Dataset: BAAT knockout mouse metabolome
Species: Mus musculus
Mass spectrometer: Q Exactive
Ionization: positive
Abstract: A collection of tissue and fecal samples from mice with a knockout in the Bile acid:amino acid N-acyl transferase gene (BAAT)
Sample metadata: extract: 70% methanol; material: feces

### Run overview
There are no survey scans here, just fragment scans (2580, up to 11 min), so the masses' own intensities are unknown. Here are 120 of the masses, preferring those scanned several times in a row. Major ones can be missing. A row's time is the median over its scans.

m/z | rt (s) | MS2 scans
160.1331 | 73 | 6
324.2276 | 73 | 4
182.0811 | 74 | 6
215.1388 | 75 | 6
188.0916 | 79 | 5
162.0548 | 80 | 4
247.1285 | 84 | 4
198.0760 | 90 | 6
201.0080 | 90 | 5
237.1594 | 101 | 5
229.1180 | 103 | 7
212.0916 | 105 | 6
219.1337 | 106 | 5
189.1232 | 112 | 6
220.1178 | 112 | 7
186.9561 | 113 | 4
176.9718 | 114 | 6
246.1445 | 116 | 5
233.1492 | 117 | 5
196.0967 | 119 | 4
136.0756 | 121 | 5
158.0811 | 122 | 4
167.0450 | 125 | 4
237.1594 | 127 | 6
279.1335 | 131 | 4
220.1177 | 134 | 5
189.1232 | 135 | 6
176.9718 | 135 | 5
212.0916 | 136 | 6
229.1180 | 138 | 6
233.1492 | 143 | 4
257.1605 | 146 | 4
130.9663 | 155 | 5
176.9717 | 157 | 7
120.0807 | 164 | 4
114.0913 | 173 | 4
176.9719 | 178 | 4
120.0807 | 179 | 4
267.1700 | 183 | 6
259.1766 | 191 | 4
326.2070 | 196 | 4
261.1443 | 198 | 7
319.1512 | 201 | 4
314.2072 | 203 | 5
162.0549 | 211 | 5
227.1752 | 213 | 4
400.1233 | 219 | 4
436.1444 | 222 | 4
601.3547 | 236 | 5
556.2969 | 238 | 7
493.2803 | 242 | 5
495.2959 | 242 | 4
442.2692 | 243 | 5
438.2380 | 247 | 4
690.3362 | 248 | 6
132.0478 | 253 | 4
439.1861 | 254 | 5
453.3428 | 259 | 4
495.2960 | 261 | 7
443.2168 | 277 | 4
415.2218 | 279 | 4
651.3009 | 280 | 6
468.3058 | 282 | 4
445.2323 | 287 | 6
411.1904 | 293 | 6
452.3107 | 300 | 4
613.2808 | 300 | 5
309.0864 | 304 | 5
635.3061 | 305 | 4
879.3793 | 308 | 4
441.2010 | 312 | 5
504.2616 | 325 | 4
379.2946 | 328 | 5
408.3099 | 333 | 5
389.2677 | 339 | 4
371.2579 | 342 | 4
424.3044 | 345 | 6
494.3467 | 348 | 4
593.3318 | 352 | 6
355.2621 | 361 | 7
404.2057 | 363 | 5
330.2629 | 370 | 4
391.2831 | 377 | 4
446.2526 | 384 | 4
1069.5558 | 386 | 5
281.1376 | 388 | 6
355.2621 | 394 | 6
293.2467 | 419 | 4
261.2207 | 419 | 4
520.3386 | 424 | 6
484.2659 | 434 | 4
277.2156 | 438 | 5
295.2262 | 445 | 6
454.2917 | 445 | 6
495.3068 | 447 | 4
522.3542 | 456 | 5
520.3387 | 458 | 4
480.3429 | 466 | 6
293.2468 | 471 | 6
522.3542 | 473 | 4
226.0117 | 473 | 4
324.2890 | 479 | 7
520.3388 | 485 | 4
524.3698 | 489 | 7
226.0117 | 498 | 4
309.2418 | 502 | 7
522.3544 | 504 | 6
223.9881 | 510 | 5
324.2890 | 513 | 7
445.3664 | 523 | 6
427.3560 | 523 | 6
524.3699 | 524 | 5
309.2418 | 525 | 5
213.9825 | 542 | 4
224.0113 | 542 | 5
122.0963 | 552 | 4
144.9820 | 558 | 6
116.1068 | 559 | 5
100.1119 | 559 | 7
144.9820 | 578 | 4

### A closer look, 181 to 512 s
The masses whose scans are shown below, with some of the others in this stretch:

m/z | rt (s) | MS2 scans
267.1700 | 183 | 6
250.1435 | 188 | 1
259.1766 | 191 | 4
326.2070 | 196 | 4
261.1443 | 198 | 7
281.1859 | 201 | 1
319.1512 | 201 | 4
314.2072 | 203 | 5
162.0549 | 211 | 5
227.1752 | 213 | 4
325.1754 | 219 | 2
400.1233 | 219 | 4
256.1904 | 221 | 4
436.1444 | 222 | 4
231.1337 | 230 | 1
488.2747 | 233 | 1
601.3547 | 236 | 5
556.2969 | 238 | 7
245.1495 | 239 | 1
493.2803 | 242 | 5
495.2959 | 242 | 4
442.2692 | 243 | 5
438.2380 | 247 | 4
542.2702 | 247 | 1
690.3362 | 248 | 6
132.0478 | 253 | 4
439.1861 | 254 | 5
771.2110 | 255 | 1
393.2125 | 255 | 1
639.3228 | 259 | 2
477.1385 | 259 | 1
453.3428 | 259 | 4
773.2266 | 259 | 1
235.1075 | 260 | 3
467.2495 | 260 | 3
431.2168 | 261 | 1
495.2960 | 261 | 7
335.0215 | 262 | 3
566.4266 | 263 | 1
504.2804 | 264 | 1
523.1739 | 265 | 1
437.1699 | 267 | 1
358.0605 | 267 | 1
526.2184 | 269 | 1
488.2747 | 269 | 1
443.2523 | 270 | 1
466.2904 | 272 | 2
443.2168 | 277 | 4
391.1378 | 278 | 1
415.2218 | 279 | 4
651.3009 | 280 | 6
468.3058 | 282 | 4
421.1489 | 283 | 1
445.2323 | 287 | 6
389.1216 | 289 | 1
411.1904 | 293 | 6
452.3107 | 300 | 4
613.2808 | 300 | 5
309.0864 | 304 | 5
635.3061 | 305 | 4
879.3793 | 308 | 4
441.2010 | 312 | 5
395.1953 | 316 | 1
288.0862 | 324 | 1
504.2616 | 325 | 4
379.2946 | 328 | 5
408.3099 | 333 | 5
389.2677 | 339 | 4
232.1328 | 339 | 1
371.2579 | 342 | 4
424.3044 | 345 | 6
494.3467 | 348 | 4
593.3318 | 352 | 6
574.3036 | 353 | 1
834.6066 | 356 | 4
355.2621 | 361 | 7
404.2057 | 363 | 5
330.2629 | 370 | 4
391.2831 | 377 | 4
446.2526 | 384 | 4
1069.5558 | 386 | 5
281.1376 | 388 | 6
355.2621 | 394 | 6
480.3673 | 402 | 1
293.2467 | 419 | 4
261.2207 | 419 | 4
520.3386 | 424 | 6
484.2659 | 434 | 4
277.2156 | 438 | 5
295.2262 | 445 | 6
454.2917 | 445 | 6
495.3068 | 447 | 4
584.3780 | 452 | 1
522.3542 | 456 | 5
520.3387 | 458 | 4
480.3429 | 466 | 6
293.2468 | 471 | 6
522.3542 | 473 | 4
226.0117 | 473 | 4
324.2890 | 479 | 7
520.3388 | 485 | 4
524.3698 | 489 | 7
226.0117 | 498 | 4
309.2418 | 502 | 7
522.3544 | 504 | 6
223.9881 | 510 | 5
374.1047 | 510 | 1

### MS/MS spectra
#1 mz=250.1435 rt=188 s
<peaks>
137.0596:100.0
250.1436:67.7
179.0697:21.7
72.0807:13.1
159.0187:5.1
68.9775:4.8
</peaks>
Ion formula C14H20NO3+; adduct and structure open. Class: Phenols.
Fragment ions:
72.0807 C4H10N+
137.0596 C8H9O2+
179.0697 C10H11O3+ loss of C4H9N
250.1436 C14H20NO3+ (precursor)

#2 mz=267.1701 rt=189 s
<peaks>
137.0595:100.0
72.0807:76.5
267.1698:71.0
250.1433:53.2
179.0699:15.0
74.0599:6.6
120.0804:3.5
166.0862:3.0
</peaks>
[M+H]+ of C14H22N2O3, probably COc1cc(CCC(=O)NCCCCN)ccc1O. Class: Phenols.
Ranked candidates for C14H22N2O3 [M+H]+:
COc1cc(CCC(=O)NCCCCN)ccc1O (77%)
something else (23%)
Fragment ions:
72.0807 C4H10N+ (piece *CCCCN)
74.0599 C3H8NO+
137.0595 C8H9O2+ (piece *Cc1ccc(O)c(OC)c1)
179.0699 C10H11O3+ (piece *C(=O)CCc1ccc(O)c(OC)c1)
250.1433 C14H20NO3+ loss of NH3
267.1698 C14H23N2O3+ (precursor)

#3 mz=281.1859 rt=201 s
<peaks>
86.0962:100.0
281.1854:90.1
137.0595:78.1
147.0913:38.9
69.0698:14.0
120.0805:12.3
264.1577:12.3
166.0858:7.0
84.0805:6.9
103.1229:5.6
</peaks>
Likely formula C15H24N2O3 ([M+H]+, ion C15H25N2O3+). Class: Phenols.
Ranked candidates for C15H24N2O3 [M+H]+:
COc1cc(CCC(=O)NCCCCCN)ccc1O (in silico) (21%)
something else (79%)
Fragment ions:
69.0698 C5H9+
84.0805 C5H10N+
86.0962 C5H12N+
103.1229 C5H15N2+
120.0805 C8H10N+
137.0595 C8H9O2+
147.0913 C9H11N2+
166.0858 C9H12NO2+
281.1854 C15H25N2O3+ (precursor)

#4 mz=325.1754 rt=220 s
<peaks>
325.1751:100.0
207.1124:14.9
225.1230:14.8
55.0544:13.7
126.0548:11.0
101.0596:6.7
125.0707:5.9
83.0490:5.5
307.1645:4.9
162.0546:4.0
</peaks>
Ion formula probably C16H25N2O5+. Another ion of the same compound would help confirm this.
Fragment ions:
55.0544 C4H7+
83.0490 C5H7O+
101.0596 C5H9O2+
125.0707 C6H9N2O+
126.0548 C6H8NO2+
162.0546 C9H8NO2+
207.1124 C11H15N2O2+
225.1230 C11H17N2O3+
307.1645 C16H23N2O4+ loss of H2O
325.1751 C16H25N2O5+ (precursor)

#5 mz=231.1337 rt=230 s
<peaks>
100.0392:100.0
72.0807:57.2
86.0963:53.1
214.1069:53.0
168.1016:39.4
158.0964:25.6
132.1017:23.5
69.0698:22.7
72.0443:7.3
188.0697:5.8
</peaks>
Likely formula C10H18N2O4 ([M+H]+, ion C10H19N2O4+). Class: Carboxylic acids and derivatives.
Ranked candidates for C10H18N2O4 [M+H]+:
CCC(C)C(NC(=O)CCC(N)=O)C(=O)O (in silico) (9%)
CC(C)CC(NC(=O)CCC(N)=O)C(=O)O (in silico) (7%)
something else (84%)
Fragment ions:
69.0698 C5H9+
72.0443 C3H6NO+
72.0807 C4H10N+
86.0963 C5H12N+
100.0392 C4H6NO2+
132.1017 C6H14NO2+ loss of C4H5NO2
168.1016 C9H14NO2+ loss of CH5NO2
214.1069 C10H16NO4+ loss of NH3

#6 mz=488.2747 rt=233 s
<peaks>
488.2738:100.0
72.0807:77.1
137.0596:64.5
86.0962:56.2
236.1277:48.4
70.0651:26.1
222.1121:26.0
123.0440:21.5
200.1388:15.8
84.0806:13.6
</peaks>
Ion formula C26H38N3O6+; adduct and structure open. Class: Phenols.
Fragment ions:
70.0651 C4H8N+
72.0807 C4H10N+
84.0806 C5H10N+
86.0962 C5H12N+
123.0440 C7H7O2+
137.0596 C8H9O2+
200.1388 C9H18N3O2+
222.1121 C12H16NO3+
236.1277 C13H18NO3+
488.2738 C26H38N3O6+ (precursor)

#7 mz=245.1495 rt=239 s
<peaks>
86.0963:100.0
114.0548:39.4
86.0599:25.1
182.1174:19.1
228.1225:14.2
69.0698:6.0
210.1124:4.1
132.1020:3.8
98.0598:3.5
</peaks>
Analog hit: gamma-Glutamylleucine | CC(C)CC(NC(=O)CCC(N)C(=O)O)C(=O)O | [M+H]+ | delta -15.9949 | -O. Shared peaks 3, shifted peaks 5. That gives C11H20N2O4 ([M+H]+). The scaffold is a hypothesis.
Fragment ions:
86.0599 C4H8NO+
86.0963 C5H12N+
114.0548 C5H8NO2+
132.1020 C6H14NO2+
182.1174 C10H16NO2+ loss of CH5NO2
228.1225 C11H18NO4+ loss of NH3

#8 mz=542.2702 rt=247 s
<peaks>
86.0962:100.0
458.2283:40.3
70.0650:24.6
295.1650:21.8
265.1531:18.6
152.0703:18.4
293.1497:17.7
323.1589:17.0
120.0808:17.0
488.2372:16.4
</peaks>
Likely formula C25H39N3O10 ([M+H]+, ion C25H40N3O10+).
Ranked candidates for C25H39N3O10 [M+H]+:
CC(C)CC(NC(=O)C(NCC(=O)C(O)C(O)C(O)CO)C(C)O)C(=O)NC(Cc1ccccc1)C(=O)O (in silico) (16%)
CCC(C)C(NC(=O)C(NCC(=O)C(O)C(O)C(O)CO)C(C)O)C(=O)NC(Cc1ccccc1)C(=O)O (in silico) (3%)
something else (81%)
Fragment ions:
70.0650 C4H8N+
86.0962 C5H12N+
120.0808 C8H10N+
152.0703 C8H10NO2+
293.1497 C15H21N2O4+
295.1650 C15H23N2O4+
323.1589 C16H23N2O5+
458.2283 C24H32N3O6+
488.2372 C25H34N3O7+ loss of 3 H2O

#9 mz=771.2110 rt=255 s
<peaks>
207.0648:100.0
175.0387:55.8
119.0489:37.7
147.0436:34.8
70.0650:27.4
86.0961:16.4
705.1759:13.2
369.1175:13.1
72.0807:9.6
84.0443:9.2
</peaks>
Fragments with one fitting formula: 86.0961 C5H12N+, 84.0443 C4H6NO+, 72.0807 C4H10N+, 70.0650 C4H8N+. No formula scored well. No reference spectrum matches.

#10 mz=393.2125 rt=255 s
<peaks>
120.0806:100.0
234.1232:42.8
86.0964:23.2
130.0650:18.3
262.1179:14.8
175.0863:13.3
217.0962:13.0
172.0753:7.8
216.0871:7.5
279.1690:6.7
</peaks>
[M+H]+ of C19H28N4O5; a weak lead is Asn-Phe-Leu, CC(C)CC(NC(=O)C(Cc1ccccc1)NC(=O)C(N)CC(N)=O)C(=O)O or something close to it. Class: Polypeptides.
Ranked candidates for C19H28N4O5 [M+H]+:
Asn-Phe-Leu, CC(C)CC(NC(=O)C(Cc1ccccc1)NC(=O)C(N)CC(N)=O)C(=O)O (32%)
Asn-Phe-Ile, CCC(C)C(NC(=O)C(Cc1ccccc1)NC(=O)C(N)CC(N)=O)C(=O)O (9%)
something else (59%)
Fragment ions:
86.0964 C5H12N+
120.0806 C8H10N+
130.0650 C9H8N+
172.0753 C11H10NO+
175.0863 C10H11N2O+
216.0871 C9H14NO5+
217.0962 C12H13N2O2+
234.1232 C12H16N3O2+
262.1179 C13H16N3O3+
279.1690 C15H23N2O3+

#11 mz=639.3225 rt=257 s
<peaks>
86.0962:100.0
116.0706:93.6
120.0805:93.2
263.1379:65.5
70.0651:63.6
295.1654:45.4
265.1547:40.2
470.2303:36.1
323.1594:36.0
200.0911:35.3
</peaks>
Likely formula C30H46N4O11 ([M+H]+, ion C30H47N4O11+). Class: Carboxylic acids and derivatives.
Ranked candidates for C30H46N4O11 [M+H]+:
CCC(C)C(NC(=O)C(NCC(=O)C(O)C(O)C(O)CO)C(C)O)C(=O)NC(Cc1ccccc1)C(=O)N1CCCC1C(=O)O (in silico) (22%)
something else (78%)
Fragment ions:
70.0651 C4H8N+
86.0962 C5H12N+
116.0706 C5H10NO2+
120.0805 C8H10N+
200.0911 C9H14NO4+
263.1379 C14H19N2O3+
265.1547 C14H21N2O3+
295.1654 C15H23N2O4+
323.1594 C16H23N2O5+
470.2303 C27H34O7+•

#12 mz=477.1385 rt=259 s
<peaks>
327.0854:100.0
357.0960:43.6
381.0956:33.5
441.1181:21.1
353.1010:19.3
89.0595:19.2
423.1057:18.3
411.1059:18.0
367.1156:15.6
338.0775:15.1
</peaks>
Likely COc1cc(-c2cc(=O)c3c(O)c(C4OC(CO)C(O)C(O)C4O)c(OC)cc3o2)ccc1O or a close isomer (C23H24O11, [M+H]+). Class: Flavonoids.
Fragment ions:
89.0595 C4H9O2+
327.0854 C18H15O6+
338.0775 C19H14O6+•
353.1010 C20H17O6+
357.0960 C19H17O7+
367.1156 C21H19O6+
381.0956 C21H17O7+
411.1059 C22H19O8+
423.1057 C23H19O8+ loss of 3 H2O
441.1181 C23H21O9+ loss of 2 H2O

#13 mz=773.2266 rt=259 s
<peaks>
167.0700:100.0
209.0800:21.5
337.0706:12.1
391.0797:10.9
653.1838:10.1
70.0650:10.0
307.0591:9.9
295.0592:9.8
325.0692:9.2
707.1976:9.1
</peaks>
Fragments with one fitting formula: 70.0650 C4H8N+. No formula scored well. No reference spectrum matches.

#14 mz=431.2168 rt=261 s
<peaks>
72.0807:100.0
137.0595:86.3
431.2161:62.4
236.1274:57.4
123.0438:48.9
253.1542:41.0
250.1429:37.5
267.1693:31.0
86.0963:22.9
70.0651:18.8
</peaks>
Likely formula C23H30N2O6 ([M+H]+, ion C23H31N2O6+). Class: Phenols.
Ranked candidates for C23H30N2O6 [M+H]+:
COc1cc(CCC(=O)NCCCCNC(=O)CCc2ccc(O)c(O)c2)ccc1O (in silico) (20%)
COc1ccc(CCC(=O)NCCCCNC(=O)CCc2ccc(O)c(O)c2)cc1O (in silico) (3%)
something else (77%)
Fragment ions:
70.0651 C4H8N+
72.0807 C4H10N+
86.0963 C5H12N+
123.0438 C7H7O2+
137.0595 C8H9O2+
236.1274 C13H18NO3+
250.1429 C14H20NO3+
253.1542 C13H21N2O3+
267.1693 C14H23N2O3+
431.2161 C23H31N2O6+ (precursor)

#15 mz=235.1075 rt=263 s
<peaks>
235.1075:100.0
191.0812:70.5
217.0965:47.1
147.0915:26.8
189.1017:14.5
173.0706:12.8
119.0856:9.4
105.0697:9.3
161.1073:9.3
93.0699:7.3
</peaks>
Tentatively 4-(2-hydroxyethyl)-6,7-dimethyl-1H-quinoxaline-2,3-dione, Cc1cc2[nH]c(=O)c(=O)n(CCO)c2cc1C (C12H14N2O3, [M+H]+).
Ranked candidates for C12H14N2O3 [M+H]+:
4-(2-hydroxyethyl)-6,7-dimethyl-1H-quinoxaline-2,3-dione, Cc1cc2[nH]c(=O)c(=O)n(CCO)c2cc1C (55%)
something else (45%)
Fragment ions:
93.0699 C7H9+
105.0697 C8H9+
119.0856 C9H11+
147.0915 C9H11N2+ loss of C3H4O3
161.1073 C10H13N2+ loss of C2H2O3
173.0706 C10H9N2O+ loss of C2H6O2
189.1017 C11H13N2O+ loss of CH2O2
191.0812 C10H11N2O2+ loss of C2H4O
217.0965 C12H13N2O2+ loss of H2O
235.1075 C12H15N2O3+ (precursor)

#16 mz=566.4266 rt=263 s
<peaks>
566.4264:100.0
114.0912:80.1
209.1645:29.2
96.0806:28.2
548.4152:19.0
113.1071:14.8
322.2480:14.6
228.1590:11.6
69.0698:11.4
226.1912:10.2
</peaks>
Ion formula probably C30H56N5O5+. Class: Lactams.
Ranked candidates for C30H55N5O5 [M+H]+:
O=C1CCCCCNC(=O)CCCCCNC(=O)CCCCCNC(=O)CCCCCNC(=O)CCCCCN1 (48%)
something else (52%)
Fragment ions:
69.0698 C5H9+
96.0806 C6H10N+
113.1071 C6H13N2+
114.0912 C6H12NO+
209.1645 C12H21N2O+
226.1912 C12H24N3O+
228.1590 C12H22NO3+
322.2480 C18H32N3O2+
548.4152 C30H54N5O4+ loss of H2O
566.4264 C30H56N5O5+ (precursor)

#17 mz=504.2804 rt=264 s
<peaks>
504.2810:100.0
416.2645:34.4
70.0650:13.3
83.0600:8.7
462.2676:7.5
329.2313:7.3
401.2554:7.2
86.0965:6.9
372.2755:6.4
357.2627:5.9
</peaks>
Likely formula C25H37N5O6 ([M+H]+, ion C25H38N5O6+). This scan alone may not settle the call.
Ranked candidates for C25H37N5O6 [M+H]+:
CCC(C)C(NC(=O)CN)C(=O)NC(Cc1ccccc1)C(=O)N1CCCC1C(=O)NC(C)C(=O)O (in silico) (15%)
something else (85%)
Fragment ions:
70.0650 C4H8N+
83.0600 C4H7N2+
86.0965 C5H12N+
329.2313 C18H33O5+
372.2755 C21H34N5O+
416.2645 C22H34N5O3+ loss of C3H4O3
504.2810 C25H38N5O6+ (precursor)

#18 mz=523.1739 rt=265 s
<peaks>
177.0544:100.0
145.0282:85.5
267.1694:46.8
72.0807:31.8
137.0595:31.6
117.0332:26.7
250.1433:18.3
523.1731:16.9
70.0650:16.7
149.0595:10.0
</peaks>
Likely formula C24H30N2O9S ([M+H]+, ion C24H31N2O9S+). Class: Cinnamic acids and derivatives.
Ranked candidates for C24H30N2O9S [M+H]+:
COc1cc(CCC(=O)NCCCCNC(=O)C=Cc2ccc(OS(=O)(=O)O)c(OC)c2)ccc1O (in silico) (18%)
something else (82%)
Fragment ions:
70.0650 C4H8N+
72.0807 C4H10N+
117.0332 C8H5O+
137.0595 C8H9O2+
145.0282 C9H5O2+
149.0595 C9H9O2+
177.0544 C10H9O3+
250.1433 C14H20NO3+
267.1694 C14H23N2O3+
523.1731 C24H31N2O9S+ (precursor)

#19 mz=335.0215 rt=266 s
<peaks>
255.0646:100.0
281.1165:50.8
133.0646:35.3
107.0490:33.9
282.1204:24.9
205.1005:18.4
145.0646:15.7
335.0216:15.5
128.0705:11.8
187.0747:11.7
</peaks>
Likely formula C15H10O7S ([M+H]+, ion C15H11O7S+).

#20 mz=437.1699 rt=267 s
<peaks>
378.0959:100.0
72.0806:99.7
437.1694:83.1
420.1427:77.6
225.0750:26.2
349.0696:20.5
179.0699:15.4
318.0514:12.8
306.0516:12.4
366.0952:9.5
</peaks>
Likely formula C24H24N2O6 ([M+H]+, ion C24H25N2O6+).
Fragment ions:
72.0806 C4H10N+
179.0699 C10H11O3+
225.0750 C11H13O5+
306.0516 C18H10O5+•
318.0514 C19H10O5+•
349.0696 C20H13O6+ loss of C4H12N2
366.0952 C20H16NO6+ loss of C4H9N
378.0959 C21H16NO6+ loss of C3H9N
420.1427 C24H22NO6+ loss of NH3
437.1694 C24H25N2O6+ (precursor)

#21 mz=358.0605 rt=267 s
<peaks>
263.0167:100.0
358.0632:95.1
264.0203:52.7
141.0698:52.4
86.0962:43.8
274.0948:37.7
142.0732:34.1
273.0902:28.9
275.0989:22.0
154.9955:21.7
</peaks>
Reads as metal adduct ion.

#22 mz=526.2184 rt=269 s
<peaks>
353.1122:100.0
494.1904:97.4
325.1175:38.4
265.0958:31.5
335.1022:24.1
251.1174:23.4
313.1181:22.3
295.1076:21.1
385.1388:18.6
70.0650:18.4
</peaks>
Fragments with one fitting formula: 70.0650 C4H8N+. No formula scored well. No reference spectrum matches.

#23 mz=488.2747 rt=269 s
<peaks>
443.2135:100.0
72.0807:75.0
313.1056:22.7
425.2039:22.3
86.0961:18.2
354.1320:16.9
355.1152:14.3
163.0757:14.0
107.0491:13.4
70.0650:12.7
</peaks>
Ion formula probably C26H38N3O6+. Another ion of the same compound would help confirm this.
Fragment ions:
70.0650 C4H8N+
72.0807 C4H10N+
86.0961 C5H12N+
107.0491 C7H7O+
163.0757 C10H11O2+
313.1056 C18H17O5+

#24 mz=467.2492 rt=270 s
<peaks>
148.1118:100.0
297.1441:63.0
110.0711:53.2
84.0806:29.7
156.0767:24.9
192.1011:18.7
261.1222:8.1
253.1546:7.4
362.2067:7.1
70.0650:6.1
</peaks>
Ion formula probably C22H35N4O7+. Class: Carboxylic acids and derivatives.
Fragment ions:
70.0650 C4H8N+
84.0806 C5H10N+
110.0711 C5H8N3+
148.1118 C10H14N+
156.0767 C6H10N3O2+
192.1011 C11H14NO2+
253.1546 C13H21N2O3+
261.1222 C14H17N2O3+
297.1441 C14H21N2O5+
362.2067 C19H28N3O4+

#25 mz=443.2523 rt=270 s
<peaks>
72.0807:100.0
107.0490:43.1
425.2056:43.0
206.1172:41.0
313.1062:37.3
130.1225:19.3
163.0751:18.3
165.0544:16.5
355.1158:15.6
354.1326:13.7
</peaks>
Fragments with one fitting formula: 130.1225 C7H16NO+, 107.0490 C7H7O+, 72.0807 C4H10N+. No formula scored well. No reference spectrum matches.

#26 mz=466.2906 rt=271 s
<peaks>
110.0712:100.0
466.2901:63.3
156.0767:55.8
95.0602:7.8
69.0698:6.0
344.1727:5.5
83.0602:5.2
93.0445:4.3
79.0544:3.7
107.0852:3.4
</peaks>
Ion formula probably C24H40N3O6+. Class: Carboxylic acids and derivatives.
Fragment ions:
69.0698 C5H9+
83.0602 C4H7N2+
93.0445 C5H5N2+
95.0602 C5H7N2+
110.0712 C5H8N3+
156.0767 C6H10N3O2+
466.2901 C24H40N3O6+ (precursor)

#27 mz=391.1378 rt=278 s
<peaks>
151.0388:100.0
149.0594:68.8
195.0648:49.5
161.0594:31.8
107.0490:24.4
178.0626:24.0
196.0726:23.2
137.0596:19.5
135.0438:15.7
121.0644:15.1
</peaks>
Likely formula C20H22O8 ([M+H]+, ion C20H23O8+).
Fragment ions:
107.0490 C7H7O+
121.0644 C8H9O+
135.0438 C8H7O2+
137.0596 C8H9O2+
149.0594 C9H9O2+
151.0388 C8H7O3+
161.0594 C10H9O2+
178.0626 C10H10O3+•
195.0648 C10H11O4+
196.0726 C10H12O4+•

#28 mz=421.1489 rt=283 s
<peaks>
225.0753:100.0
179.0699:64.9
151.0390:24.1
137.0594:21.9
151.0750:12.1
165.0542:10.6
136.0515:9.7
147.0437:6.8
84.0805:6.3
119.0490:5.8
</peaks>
Ion formula C21H25O9+; adduct and structure open.
Fragment ions:
119.0490 C8H7O+
137.0594 C8H9O2+
147.0437 C9H7O2+
151.0390 C8H7O3+
151.0750 C9H11O2+
165.0542 C9H9O3+
179.0699 C10H11O3+
225.0753 C11H13O5+

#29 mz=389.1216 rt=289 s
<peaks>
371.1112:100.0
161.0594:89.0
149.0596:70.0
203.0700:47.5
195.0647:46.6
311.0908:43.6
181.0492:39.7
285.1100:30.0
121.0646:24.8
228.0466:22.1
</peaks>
Likely formula C20H20O8 ([M+H]+, ion C20H21O8+).
Fragment ions:
121.0646 C8H9O+
149.0596 C9H9O2+
161.0594 C10H9O2+
181.0492 C9H9O4+
195.0647 C10H11O4+
203.0700 C12H11O3+
311.0908 C18H15O5+ loss of C2H6O3
371.1112 C20H19O7+ loss of H2O

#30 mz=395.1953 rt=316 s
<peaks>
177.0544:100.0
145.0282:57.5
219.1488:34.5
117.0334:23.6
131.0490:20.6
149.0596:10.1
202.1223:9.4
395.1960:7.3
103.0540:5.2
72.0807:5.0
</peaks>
Likely formula C23H26N2O4 ([M+H]+, ion C23H27N2O4+). Class: Cinnamic acids and derivatives.
Ranked candidates for C23H26N2O4 [M+H]+:
COc1cc(C=CC(=O)N(CCCCN)C(=O)C=Cc2ccccc2)ccc1O (in silico) (9%)
COc1cc(C=CC(O)=NCCCCNC(=O)C=Cc2ccccc2)ccc1O (in silico) (5%)
something else (86%)
Fragment ions:
72.0807 C4H10N+
103.0540 C8H7+
117.0334 C8H5O+
131.0490 C9H7O+
145.0282 C9H5O2+
149.0596 C9H9O2+
177.0544 C10H9O3+
202.1223 C13H16NO+
219.1488 C13H19N2O+
395.1960 C23H27N2O4+ (precursor)

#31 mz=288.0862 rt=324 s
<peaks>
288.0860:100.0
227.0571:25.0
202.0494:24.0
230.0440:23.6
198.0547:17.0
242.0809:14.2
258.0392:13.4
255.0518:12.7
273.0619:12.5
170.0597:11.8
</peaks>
Likely formula C15H13NO5 ([M+H]+, ion C15H14NO5+).
Fragment ions:
170.0597 C11H8NO+
198.0547 C12H8NO2+ loss of C3H6O3
202.0494 C11H8NO3+ loss of C4H6O2
227.0571 C13H9NO3+•
230.0440 C12H8NO4+ loss of C3H6O
242.0809 C14H12NO3+ loss of CH2O2
255.0518 C14H9NO4+•
258.0392 C13H8NO5+ loss of C2H6
273.0619 C14H11NO5+•
288.0860 C15H14NO5+ (precursor)

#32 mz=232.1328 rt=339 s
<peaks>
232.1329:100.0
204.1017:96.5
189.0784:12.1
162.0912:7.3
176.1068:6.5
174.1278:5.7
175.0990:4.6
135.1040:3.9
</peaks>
Likely formula C14H17NO2 ([M+H]+, ion C14H18NO2+).
Ranked candidates for C14H17NO2 [M+H]+:
6-ethoxy-3-ethyl-2-methyl-1H-quinolin-4-one, CCOc1ccc2[nH]c(C)c(CC)c(=O)c2c1 (8%)
6-ethoxy-2-ethyl-3-methyl-1H-quinolin-4-one, CCOc1ccc2[nH]c(CC)c(C)c(=O)c2c1 (6%)
something else (86%)
Fragment ions:
162.0912 C10H12NO+ loss of C4H6O
174.1278 C12H16N+ loss of C2H2O2
176.1068 C11H14NO+ loss of C3H4O
189.0784 C11H11NO2+•
204.1017 C12H14NO2+ loss of C2H4
232.1329 C14H18NO2+ (precursor)

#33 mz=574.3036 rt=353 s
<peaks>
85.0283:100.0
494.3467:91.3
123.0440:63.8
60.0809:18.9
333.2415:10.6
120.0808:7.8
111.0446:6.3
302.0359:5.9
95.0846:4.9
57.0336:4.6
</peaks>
Likely formula C28H47NO9S ([M+H]+, ion C28H48NO9S+).
Ranked candidates for C28H47NO9S [M+H]+:
C[N+](C)(C)CC(CC(=O)[O-])OC(=O)CCCCCCCCCCCCCCc1cc(O)cc(OS(=O)(=O)O)c1 (in silico) (22%)
something else (78%)
Fragment ions:
57.0336 C3H5O+
60.0809 C3H10N+
85.0283 C4H5O2+
95.0846 C7H11+
111.0446 C6H7O2+
120.0808 C8H10N+
123.0440 C7H7O2+
333.2415 C21H33O3+
494.3467 C28H48NO6+ loss of SO3

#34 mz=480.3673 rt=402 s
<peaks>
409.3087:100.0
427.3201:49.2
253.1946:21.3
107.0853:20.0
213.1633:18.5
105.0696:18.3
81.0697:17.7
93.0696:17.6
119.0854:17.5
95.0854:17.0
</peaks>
Ion formula C28H50NO5+; adduct and structure open. Class: Steroids and steroid derivatives.
Fragment ions:
81.0697 C6H9+
93.0696 C7H9+
95.0854 C7H11+
105.0696 C8H9+
107.0853 C8H11+
119.0854 C9H11+
213.1633 C16H21+
253.1946 C19H25+
409.3087 C28H41O2+
427.3201 C28H43O3+ loss of 2 H2O + NH3

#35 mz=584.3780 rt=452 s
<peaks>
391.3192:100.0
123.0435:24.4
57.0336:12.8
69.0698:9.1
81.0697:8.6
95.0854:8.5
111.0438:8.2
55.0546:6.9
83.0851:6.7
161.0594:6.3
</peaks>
Likely formula C31H50O9 ([M+NH4]+, ion C31H54NO9+).
Fragment ions:
55.0546 C4H7+
57.0336 C3H5O+
69.0698 C5H9+
81.0697 C6H9+
83.0851 C6H11+
95.0854 C7H11+
111.0438 C6H7O2+
123.0435 C7H7O2+
161.0594 C10H9O2+
391.3192 C25H43O3+

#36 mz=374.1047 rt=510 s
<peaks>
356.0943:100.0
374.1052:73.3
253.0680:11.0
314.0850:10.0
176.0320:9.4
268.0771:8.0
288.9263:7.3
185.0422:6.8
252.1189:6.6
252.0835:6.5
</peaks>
Level 3: related to the [M+Na]+ ion of N-acetylneuraminate, CC(=O)NC1C(O)CC(O)(C(=O)O)OC1C(O)C(O)CO, with +C2H2O (+42.0106 Da). (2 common, 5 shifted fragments) Likely C13H21NO10, observed as [M+Na]+. The scaffold is a hypothesis.
Fragment ions:
176.0320 C7H7NNaO3+
185.0422 C6H10NaO5+
252.0835 C10H15NNaO5+
253.0680 C10H14NaO6+
314.0850 C11H17NNaO8+ loss of C2H4O2
356.0943 C13H19NNaO9+ loss of H2O
374.1052 C13H21NNaO10+ (precursor)

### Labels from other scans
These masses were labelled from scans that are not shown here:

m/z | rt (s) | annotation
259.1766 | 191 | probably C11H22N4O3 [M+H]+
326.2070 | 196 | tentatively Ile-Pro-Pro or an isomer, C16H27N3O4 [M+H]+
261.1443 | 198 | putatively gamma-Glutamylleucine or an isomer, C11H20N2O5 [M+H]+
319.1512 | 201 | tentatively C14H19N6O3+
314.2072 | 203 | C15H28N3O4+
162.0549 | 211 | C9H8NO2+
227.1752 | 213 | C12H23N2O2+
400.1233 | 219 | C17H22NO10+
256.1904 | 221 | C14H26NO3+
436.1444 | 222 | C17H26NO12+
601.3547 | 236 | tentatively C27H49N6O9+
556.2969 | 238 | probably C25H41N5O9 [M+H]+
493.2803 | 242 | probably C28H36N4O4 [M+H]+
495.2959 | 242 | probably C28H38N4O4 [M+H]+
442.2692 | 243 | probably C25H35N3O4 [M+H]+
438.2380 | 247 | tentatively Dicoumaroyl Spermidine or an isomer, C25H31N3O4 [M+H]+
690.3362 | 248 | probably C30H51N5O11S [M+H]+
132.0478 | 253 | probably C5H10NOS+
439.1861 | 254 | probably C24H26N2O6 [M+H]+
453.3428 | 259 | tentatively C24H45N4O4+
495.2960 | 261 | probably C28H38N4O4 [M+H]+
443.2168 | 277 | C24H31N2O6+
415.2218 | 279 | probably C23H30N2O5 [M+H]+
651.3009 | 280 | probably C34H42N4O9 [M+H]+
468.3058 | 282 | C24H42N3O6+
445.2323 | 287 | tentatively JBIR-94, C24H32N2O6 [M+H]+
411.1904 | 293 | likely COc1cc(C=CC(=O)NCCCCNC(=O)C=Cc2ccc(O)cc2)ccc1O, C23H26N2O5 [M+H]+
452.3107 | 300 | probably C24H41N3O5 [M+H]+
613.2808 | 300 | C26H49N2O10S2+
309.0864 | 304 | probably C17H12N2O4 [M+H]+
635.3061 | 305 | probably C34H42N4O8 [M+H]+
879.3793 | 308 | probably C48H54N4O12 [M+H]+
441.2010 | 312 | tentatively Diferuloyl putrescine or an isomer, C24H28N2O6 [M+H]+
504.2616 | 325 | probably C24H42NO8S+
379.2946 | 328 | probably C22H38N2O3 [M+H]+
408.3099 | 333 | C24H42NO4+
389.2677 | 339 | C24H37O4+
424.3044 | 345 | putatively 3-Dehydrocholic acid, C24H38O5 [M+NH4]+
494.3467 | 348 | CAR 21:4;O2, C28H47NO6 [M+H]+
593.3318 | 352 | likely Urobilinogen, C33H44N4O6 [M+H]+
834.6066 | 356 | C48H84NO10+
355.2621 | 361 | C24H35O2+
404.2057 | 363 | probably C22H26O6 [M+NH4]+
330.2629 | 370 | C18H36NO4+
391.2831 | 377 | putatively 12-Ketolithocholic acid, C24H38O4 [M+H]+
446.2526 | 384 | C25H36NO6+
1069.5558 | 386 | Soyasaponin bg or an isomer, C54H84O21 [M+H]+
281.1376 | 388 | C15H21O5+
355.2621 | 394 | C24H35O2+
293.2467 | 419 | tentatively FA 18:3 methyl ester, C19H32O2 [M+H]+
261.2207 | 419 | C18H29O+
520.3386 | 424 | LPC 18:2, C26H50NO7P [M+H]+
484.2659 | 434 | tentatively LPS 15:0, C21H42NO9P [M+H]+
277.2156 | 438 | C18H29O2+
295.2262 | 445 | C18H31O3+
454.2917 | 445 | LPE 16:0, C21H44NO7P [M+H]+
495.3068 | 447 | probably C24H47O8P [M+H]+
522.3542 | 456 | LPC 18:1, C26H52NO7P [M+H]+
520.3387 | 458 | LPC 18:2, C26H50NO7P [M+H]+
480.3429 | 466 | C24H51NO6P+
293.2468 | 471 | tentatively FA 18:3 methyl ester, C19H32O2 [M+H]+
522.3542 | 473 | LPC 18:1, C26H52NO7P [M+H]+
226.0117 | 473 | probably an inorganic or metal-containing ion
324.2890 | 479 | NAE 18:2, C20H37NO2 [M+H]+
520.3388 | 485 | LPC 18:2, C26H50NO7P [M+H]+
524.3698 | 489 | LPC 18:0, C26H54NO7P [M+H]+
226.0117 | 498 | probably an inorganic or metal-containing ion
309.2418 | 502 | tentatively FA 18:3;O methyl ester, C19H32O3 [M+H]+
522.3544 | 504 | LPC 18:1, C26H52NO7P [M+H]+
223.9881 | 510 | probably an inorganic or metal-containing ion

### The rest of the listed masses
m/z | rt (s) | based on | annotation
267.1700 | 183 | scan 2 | likely COc1cc(CCC(=O)NCCCCN)ccc1O, C14H22N2O3 [M+H]+
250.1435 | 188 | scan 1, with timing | probably [M+H-NH3]+ of the molecule that gives 267.1700 (likely COc1cc(CCC(=O)NCCCCN)ccc1O)
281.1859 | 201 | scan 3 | probably C15H24N2O3 [M+H]+
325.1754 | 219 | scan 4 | tentatively C16H25N2O5+
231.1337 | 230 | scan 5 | probably C10H18N2O4 [M+H]+
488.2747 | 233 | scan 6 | C26H38N3O6+
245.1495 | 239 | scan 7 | probably C11H20N2O4 [M+H]+
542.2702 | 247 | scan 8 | probably C25H39N3O10 [M+H]+
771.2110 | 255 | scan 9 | unknown
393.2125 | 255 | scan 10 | tentatively Asn-Phe-Leu or an isomer, C19H28N4O5 [M+H]+
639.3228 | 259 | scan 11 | probably C30H46N4O11 [M+H]+
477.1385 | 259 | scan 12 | likely COc1cc(-c2cc(=O)c3c(O)c(C4OC(CO)C(O)C(O)C4O)c(OC)cc3o2)ccc1O or an isomer, C23H24O11 [M+H]+
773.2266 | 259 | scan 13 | unknown
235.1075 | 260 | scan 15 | tentatively 4-(2-hydroxyethyl)-6,7-dimethyl-1H-quinoxaline-2,3-dione, C12H14N2O3 [M+H]+
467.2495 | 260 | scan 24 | tentatively C22H35N4O7+
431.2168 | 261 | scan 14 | probably C23H30N2O6 [M+H]+
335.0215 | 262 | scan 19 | probably C15H10O7S [M+H]+
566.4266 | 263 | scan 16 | tentatively C30H56N5O5+
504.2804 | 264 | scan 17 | probably C25H37N5O6 [M+H]+
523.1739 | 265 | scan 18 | probably C24H30N2O9S [M+H]+
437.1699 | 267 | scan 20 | probably C24H24N2O6 [M+H]+
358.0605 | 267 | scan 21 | probably a metal adduct ion
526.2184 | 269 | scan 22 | unknown
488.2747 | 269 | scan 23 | tentatively C26H38N3O6+
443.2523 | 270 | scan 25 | unknown
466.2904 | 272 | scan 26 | tentatively C24H40N3O6+
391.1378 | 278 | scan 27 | probably C20H22O8 [M+H]+
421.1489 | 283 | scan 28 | C21H25O9+
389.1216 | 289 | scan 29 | probably C20H20O8 [M+H]+
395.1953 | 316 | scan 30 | probably C23H26N2O4 [M+H]+
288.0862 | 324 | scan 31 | probably C15H13NO5 [M+H]+
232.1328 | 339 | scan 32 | probably C14H17NO2 [M+H]+
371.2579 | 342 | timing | probably [M+H-2H2O]+ of the molecule that gives 424.3044 (putatively 3-Dehydrocholic acid)
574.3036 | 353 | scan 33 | probably C28H47NO9S [M+H]+
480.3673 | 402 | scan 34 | C28H50NO5+
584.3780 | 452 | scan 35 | probably C31H50O9 [M+NH4]+
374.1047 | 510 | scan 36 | probably C13H21NO10 [M+Na]+

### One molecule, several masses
- At 183 s, 2 masses probably come from one molecule, likely COc1cc(CCC(=O)NCCCCN)ccc1O (C14H22N2O3): 267.1700 [M+H]+ and 250.1435 [M+H-NH3]+.
- At 345 s, 2 masses probably come from one molecule, putatively 3-Dehydrocholic acid (C24H38O5): 424.3044 [M+NH4]+ and 371.2579 [M+H-2H2O]+.